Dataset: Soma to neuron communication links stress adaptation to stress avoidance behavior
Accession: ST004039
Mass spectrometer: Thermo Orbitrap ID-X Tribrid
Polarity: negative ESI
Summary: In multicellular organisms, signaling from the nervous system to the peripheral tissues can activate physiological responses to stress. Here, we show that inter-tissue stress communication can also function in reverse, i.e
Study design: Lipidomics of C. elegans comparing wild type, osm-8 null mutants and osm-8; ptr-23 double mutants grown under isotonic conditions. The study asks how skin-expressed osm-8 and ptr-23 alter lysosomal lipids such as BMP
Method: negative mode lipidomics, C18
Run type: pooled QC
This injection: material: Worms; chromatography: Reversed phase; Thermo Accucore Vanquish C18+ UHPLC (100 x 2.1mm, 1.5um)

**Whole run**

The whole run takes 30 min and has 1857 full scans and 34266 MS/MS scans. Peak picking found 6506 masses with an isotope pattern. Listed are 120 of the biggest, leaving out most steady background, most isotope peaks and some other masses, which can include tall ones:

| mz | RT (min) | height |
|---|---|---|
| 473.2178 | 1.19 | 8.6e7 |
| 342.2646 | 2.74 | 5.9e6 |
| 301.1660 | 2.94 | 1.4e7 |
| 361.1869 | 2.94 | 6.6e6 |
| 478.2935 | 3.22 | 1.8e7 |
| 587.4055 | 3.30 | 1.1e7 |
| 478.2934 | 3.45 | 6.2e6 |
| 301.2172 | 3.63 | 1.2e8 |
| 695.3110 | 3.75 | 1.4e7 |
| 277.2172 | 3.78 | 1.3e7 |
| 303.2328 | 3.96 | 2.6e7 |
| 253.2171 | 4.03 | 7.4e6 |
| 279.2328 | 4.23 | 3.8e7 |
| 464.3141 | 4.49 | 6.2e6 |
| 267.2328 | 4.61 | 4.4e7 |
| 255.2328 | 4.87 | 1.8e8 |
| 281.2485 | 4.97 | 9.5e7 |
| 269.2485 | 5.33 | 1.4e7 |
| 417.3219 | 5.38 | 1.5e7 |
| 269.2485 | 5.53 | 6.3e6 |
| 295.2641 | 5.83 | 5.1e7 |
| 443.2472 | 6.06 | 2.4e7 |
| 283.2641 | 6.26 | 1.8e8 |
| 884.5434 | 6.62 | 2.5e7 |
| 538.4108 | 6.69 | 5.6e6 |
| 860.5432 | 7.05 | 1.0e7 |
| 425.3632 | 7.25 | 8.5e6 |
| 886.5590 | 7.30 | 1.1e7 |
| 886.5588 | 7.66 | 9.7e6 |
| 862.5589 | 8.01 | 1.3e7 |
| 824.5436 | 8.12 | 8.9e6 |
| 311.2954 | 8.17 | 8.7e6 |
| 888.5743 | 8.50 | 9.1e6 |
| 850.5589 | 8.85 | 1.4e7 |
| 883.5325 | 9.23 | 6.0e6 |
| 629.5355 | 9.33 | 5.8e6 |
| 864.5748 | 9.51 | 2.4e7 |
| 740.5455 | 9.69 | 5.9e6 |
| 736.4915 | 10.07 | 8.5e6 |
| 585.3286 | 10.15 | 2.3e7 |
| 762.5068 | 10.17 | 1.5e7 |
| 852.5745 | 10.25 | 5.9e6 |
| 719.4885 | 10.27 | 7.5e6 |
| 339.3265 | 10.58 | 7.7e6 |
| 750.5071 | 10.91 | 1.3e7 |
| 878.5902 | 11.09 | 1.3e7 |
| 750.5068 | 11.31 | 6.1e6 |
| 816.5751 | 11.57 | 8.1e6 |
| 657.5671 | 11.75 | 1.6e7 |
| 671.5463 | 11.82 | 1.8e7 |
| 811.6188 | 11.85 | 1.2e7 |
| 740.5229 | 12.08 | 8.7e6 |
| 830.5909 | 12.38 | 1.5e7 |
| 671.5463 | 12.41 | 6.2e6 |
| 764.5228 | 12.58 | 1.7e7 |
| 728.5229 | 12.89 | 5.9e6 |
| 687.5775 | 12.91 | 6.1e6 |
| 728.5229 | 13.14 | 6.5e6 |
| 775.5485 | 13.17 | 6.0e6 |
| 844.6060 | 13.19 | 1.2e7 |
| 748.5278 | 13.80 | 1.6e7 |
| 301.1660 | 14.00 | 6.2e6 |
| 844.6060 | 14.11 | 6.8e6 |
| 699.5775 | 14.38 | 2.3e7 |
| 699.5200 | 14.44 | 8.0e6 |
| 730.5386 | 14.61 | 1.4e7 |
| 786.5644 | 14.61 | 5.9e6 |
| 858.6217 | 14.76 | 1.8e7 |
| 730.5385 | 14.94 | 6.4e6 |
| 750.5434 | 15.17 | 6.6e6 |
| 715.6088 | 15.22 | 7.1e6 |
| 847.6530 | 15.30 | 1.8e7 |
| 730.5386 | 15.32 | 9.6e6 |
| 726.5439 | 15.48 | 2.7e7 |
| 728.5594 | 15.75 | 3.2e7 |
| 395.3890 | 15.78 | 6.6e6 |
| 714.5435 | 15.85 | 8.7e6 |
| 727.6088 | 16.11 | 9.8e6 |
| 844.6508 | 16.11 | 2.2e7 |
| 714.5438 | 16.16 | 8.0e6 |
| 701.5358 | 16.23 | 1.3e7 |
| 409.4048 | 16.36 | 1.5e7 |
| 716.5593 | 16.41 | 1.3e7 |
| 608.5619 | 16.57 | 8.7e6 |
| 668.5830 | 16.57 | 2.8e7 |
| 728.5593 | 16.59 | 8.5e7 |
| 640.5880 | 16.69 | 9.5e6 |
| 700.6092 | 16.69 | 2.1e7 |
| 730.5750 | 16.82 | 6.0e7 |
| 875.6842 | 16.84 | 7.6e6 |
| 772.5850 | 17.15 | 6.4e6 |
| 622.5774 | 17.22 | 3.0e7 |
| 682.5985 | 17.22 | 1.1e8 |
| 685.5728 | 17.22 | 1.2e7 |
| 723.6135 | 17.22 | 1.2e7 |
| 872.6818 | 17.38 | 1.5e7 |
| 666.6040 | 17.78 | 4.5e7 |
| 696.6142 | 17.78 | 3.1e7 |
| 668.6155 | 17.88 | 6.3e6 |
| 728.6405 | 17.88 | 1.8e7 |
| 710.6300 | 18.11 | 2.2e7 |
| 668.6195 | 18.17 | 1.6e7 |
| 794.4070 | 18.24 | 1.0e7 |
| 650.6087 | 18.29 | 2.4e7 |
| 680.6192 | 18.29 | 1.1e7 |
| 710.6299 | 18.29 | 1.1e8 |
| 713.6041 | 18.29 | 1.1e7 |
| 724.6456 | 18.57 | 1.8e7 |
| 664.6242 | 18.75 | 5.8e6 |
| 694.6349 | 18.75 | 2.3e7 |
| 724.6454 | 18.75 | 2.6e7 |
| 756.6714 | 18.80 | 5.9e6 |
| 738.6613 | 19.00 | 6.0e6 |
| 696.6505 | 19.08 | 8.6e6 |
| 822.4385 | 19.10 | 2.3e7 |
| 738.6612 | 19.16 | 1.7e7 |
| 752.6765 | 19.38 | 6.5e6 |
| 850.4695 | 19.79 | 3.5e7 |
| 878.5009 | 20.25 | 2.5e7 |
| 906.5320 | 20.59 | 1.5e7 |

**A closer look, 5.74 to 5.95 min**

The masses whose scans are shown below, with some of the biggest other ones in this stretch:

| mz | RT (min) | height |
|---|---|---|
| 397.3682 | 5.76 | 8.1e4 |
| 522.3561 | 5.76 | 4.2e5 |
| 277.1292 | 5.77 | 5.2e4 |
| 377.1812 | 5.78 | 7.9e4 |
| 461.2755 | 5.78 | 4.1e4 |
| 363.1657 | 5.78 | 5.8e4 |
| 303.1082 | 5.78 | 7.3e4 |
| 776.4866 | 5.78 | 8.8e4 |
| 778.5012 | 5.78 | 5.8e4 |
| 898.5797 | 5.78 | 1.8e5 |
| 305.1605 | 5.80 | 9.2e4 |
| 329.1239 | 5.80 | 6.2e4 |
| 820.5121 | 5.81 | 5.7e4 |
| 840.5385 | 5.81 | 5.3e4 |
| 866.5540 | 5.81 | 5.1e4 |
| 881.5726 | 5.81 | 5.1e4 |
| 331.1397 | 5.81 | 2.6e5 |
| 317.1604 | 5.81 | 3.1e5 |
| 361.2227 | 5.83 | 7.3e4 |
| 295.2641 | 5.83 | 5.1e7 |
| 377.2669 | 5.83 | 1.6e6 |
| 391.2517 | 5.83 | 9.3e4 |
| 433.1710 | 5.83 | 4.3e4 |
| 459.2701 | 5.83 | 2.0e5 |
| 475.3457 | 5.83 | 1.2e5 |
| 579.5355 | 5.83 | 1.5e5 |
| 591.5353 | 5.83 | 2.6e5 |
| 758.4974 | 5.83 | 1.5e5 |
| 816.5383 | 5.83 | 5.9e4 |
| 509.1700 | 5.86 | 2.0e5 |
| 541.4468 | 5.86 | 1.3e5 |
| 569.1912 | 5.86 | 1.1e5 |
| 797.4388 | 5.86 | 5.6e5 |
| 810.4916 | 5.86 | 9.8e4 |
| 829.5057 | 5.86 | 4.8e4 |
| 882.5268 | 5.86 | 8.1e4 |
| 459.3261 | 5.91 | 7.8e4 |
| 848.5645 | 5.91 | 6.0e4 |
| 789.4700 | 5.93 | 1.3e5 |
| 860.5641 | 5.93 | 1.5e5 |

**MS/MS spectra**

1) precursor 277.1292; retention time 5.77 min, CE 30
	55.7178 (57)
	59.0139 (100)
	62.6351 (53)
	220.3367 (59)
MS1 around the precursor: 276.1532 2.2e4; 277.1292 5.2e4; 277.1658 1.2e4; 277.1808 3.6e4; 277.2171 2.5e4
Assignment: Ion formula C12H21O7-; adduct and structure open. This scan alone may not settle the call. The spectrum may be mixed.

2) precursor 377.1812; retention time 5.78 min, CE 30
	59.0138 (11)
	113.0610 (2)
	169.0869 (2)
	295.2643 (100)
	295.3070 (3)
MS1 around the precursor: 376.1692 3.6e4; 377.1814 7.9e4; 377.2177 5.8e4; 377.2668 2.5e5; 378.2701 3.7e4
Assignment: Ion formula C17H29O9-; adduct and structure open. This scan alone may not settle the call. Much of the strong signal is not assigned to this ion. The spectrum may be mixed.

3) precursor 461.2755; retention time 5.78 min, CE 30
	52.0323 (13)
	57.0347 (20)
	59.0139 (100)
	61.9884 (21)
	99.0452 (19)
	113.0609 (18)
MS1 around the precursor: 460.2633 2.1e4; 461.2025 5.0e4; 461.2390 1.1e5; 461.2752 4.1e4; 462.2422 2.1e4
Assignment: Best ion formula, uncertain: C23H41O9-. This ion alone may not settle the call. The spectrum may be mixed.
Peak assignments: 57.0347 C3H5O-; 59.0139 C2H3O2-; 99.0452 C5H7O2-; 113.0609 C6H9O2-

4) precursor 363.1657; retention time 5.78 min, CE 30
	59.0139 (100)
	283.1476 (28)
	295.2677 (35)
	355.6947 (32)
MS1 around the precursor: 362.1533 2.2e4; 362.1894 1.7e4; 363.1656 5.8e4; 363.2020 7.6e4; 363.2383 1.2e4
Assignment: Ion formula C16H27O9-; adduct and structure open. This scan alone may not settle the call. The spectrum may be mixed.
Peak assignments: 59.0139 C2H3O2-

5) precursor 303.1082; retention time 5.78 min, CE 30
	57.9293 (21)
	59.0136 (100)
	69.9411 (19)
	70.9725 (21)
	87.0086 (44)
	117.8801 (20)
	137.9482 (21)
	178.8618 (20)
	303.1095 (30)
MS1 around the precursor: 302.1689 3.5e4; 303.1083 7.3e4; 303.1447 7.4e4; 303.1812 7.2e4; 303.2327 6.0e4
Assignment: Ion formula C13H19O8-; adduct and structure open. This scan alone may not settle the call. The spectrum may be mixed.
Peak assignments: 59.0136 C2H3O2-; 87.0086 C3H3O3-; 303.1095 C13H19O8- (precursor)

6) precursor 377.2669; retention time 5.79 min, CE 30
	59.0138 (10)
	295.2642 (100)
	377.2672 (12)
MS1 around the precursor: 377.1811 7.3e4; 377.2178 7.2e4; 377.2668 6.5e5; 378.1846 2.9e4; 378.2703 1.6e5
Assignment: Ion formula C21H38NaO4-; adduct and structure open. This ion alone may not settle the call.
Peak assignments: 59.0138 C2H3O2-; 295.2642 C19H35O2-; 377.2672 C21H38NaO4- (precursor)

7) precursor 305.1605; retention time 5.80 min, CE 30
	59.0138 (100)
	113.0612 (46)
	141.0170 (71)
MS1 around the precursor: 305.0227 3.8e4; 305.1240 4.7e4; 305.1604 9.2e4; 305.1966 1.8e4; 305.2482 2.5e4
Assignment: Ion formula C14H25O7-; adduct and structure open. This ion alone may not settle the call. The spectrum may be mixed.
Peak assignments: 59.0138 C2H3O2-; 113.0612 C6H9O2-

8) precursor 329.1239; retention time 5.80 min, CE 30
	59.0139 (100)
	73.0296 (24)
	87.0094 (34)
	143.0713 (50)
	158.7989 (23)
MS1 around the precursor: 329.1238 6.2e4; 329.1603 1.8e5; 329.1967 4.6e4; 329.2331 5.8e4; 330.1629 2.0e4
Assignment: Ion formula C15H21O8-; adduct and structure open.
Peak assignments: 59.0139 C2H3O2-; 73.0296 C3H5O2-; 87.0094 C3H3O3-; 143.0713 C7H11O3-

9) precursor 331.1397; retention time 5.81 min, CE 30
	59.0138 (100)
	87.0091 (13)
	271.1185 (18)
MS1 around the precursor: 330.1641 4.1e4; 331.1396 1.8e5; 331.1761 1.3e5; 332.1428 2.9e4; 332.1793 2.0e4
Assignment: Ion formula C15H23O8-; adduct and structure open.
Peak assignments: 59.0138 C2H3O2-; 87.0091 C3H3O3-; 271.1185 C13H19O6-

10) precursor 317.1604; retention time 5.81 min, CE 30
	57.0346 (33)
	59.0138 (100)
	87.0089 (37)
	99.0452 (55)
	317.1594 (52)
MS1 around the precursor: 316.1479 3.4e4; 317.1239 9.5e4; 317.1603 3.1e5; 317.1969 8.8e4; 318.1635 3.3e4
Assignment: Ion formula C15H25O7-; adduct and structure open.
Peak assignments: 57.0346 C3H5O-; 59.0138 C2H3O2-; 87.0089 C3H3O3-; 99.0452 C5H7O2-; 317.1594 C15H25O7- (precursor)

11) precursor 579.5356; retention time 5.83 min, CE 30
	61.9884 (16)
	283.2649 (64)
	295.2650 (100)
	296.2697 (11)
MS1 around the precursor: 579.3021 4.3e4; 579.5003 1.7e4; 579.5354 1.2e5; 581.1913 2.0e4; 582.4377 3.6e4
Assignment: Ion formula C37H71O4-; adduct and structure open.
Peak assignments: 283.2649 C18H35O2-; 295.2650 C19H35O2-

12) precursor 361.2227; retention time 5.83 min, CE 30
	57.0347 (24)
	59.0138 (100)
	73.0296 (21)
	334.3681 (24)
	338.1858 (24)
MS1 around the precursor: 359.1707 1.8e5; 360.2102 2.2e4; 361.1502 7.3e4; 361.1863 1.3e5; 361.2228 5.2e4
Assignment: Ion formula C18H33O7-; adduct and structure open.
Peak assignments: 57.0347 C3H5O-; 59.0138 C2H3O2-; 73.0296 C3H5O2-

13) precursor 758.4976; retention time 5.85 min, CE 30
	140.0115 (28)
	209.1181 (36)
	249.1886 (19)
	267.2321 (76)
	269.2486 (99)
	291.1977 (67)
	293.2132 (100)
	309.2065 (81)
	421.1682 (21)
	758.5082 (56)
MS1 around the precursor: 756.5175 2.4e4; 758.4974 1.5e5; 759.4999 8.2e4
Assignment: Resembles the [M-H]- spectrum of PE 36:3;O2 (m/z 772.5134); the precursor differs by -CH2. (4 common, 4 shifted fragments) Ion C40H73NO10P-, neutral C40H74NO10P. The formula is firmer than the structure.
Peak assignments: 140.0115 C2H7NO4P-; 209.1181 C12H17O3-; 267.2321 C17H31O2-; 269.2486 C17H33O2-; 309.2065 C18H29O4-

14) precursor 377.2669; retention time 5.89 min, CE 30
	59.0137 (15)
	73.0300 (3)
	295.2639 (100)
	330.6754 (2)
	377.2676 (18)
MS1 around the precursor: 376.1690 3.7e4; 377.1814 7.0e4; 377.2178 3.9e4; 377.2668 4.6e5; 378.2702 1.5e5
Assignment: Ion formula C21H38NaO4-; adduct and structure open. This ion alone may not settle the call.
Peak assignments: 59.0137 C2H3O2-; 295.2639 C19H35O2-; 377.2676 C21H38NaO4- (precursor)

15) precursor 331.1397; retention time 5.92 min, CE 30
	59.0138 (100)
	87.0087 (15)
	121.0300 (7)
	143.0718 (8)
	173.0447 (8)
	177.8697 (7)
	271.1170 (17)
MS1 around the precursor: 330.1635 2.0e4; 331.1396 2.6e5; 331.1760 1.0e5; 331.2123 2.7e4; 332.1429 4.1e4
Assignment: Ion formula C15H23O8-; adduct and structure open.
Peak assignments: 59.0138 C2H3O2-; 87.0087 C3H3O3-; 121.0300 C7H5O2-; 143.0718 C7H11O3-; 173.0447 C7H9O5-

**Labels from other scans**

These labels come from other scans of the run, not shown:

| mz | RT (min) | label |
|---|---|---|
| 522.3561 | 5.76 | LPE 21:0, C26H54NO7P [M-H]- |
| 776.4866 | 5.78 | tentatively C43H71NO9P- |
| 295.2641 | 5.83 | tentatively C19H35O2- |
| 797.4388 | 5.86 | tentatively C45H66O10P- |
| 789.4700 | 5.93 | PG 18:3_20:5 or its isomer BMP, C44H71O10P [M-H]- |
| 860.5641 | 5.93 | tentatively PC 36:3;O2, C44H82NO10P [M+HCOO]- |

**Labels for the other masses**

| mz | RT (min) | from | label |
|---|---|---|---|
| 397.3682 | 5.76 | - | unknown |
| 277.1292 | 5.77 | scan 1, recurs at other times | probably C12H21O7- (the spectrum may be mixed) (perhaps background, or a peak's tail) |
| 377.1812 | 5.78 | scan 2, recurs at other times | probably C17H29O9- (the spectrum may be mixed) (perhaps background, or a peak's tail) |
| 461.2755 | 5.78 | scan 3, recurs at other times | tentatively C23H41O9- (the spectrum may be mixed) (perhaps background, or a peak's tail) |
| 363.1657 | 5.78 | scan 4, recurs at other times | probably C16H27O9- (the spectrum may be mixed) (perhaps background, or a peak's tail) |
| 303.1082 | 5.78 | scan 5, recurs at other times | probably C13H19O8- (the spectrum may be mixed) (perhaps background, or a peak's tail) |
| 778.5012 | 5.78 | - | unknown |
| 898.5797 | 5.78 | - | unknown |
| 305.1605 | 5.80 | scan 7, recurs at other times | probably C14H25O7- (the spectrum may be mixed) (perhaps background, or a peak's tail) |
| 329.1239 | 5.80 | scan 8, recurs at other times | C15H21O8- (perhaps background, or a peak's tail) |
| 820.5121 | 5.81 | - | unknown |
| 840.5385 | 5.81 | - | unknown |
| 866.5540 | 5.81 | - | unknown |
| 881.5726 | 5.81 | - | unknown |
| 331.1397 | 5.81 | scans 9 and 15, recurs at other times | C15H23O8- (perhaps background, or a peak's tail) |
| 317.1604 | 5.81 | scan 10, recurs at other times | C15H25O7- (perhaps background, or a peak's tail) |
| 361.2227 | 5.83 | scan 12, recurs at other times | C18H33O7- (perhaps background, or a peak's tail) |
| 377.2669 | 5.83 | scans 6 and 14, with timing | probably [M-H+CH3COONa]- of the molecule that gives 295.2641 (tentatively C19H36O2) |
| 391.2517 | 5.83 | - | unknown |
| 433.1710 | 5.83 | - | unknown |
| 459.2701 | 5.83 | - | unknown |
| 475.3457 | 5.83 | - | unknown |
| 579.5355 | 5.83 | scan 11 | C37H71O4- |
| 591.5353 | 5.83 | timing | probably [2M-H]- of the molecule that gives 295.2641 (tentatively C19H36O2) |
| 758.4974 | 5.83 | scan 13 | probably C40H74NO10P [M-H]- |
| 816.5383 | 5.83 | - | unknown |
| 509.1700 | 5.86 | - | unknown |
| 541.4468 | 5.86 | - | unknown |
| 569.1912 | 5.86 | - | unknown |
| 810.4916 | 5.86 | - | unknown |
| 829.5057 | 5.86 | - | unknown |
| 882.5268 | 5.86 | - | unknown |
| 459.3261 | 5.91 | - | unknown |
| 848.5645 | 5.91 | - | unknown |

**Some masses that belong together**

- At 5.83 min, 3 masses probably come from one molecule, C19H36O2: 295.2641 [M-H]-, 377.2669 [M-H+CH3COONa]- and 591.5353 [2M-H]-.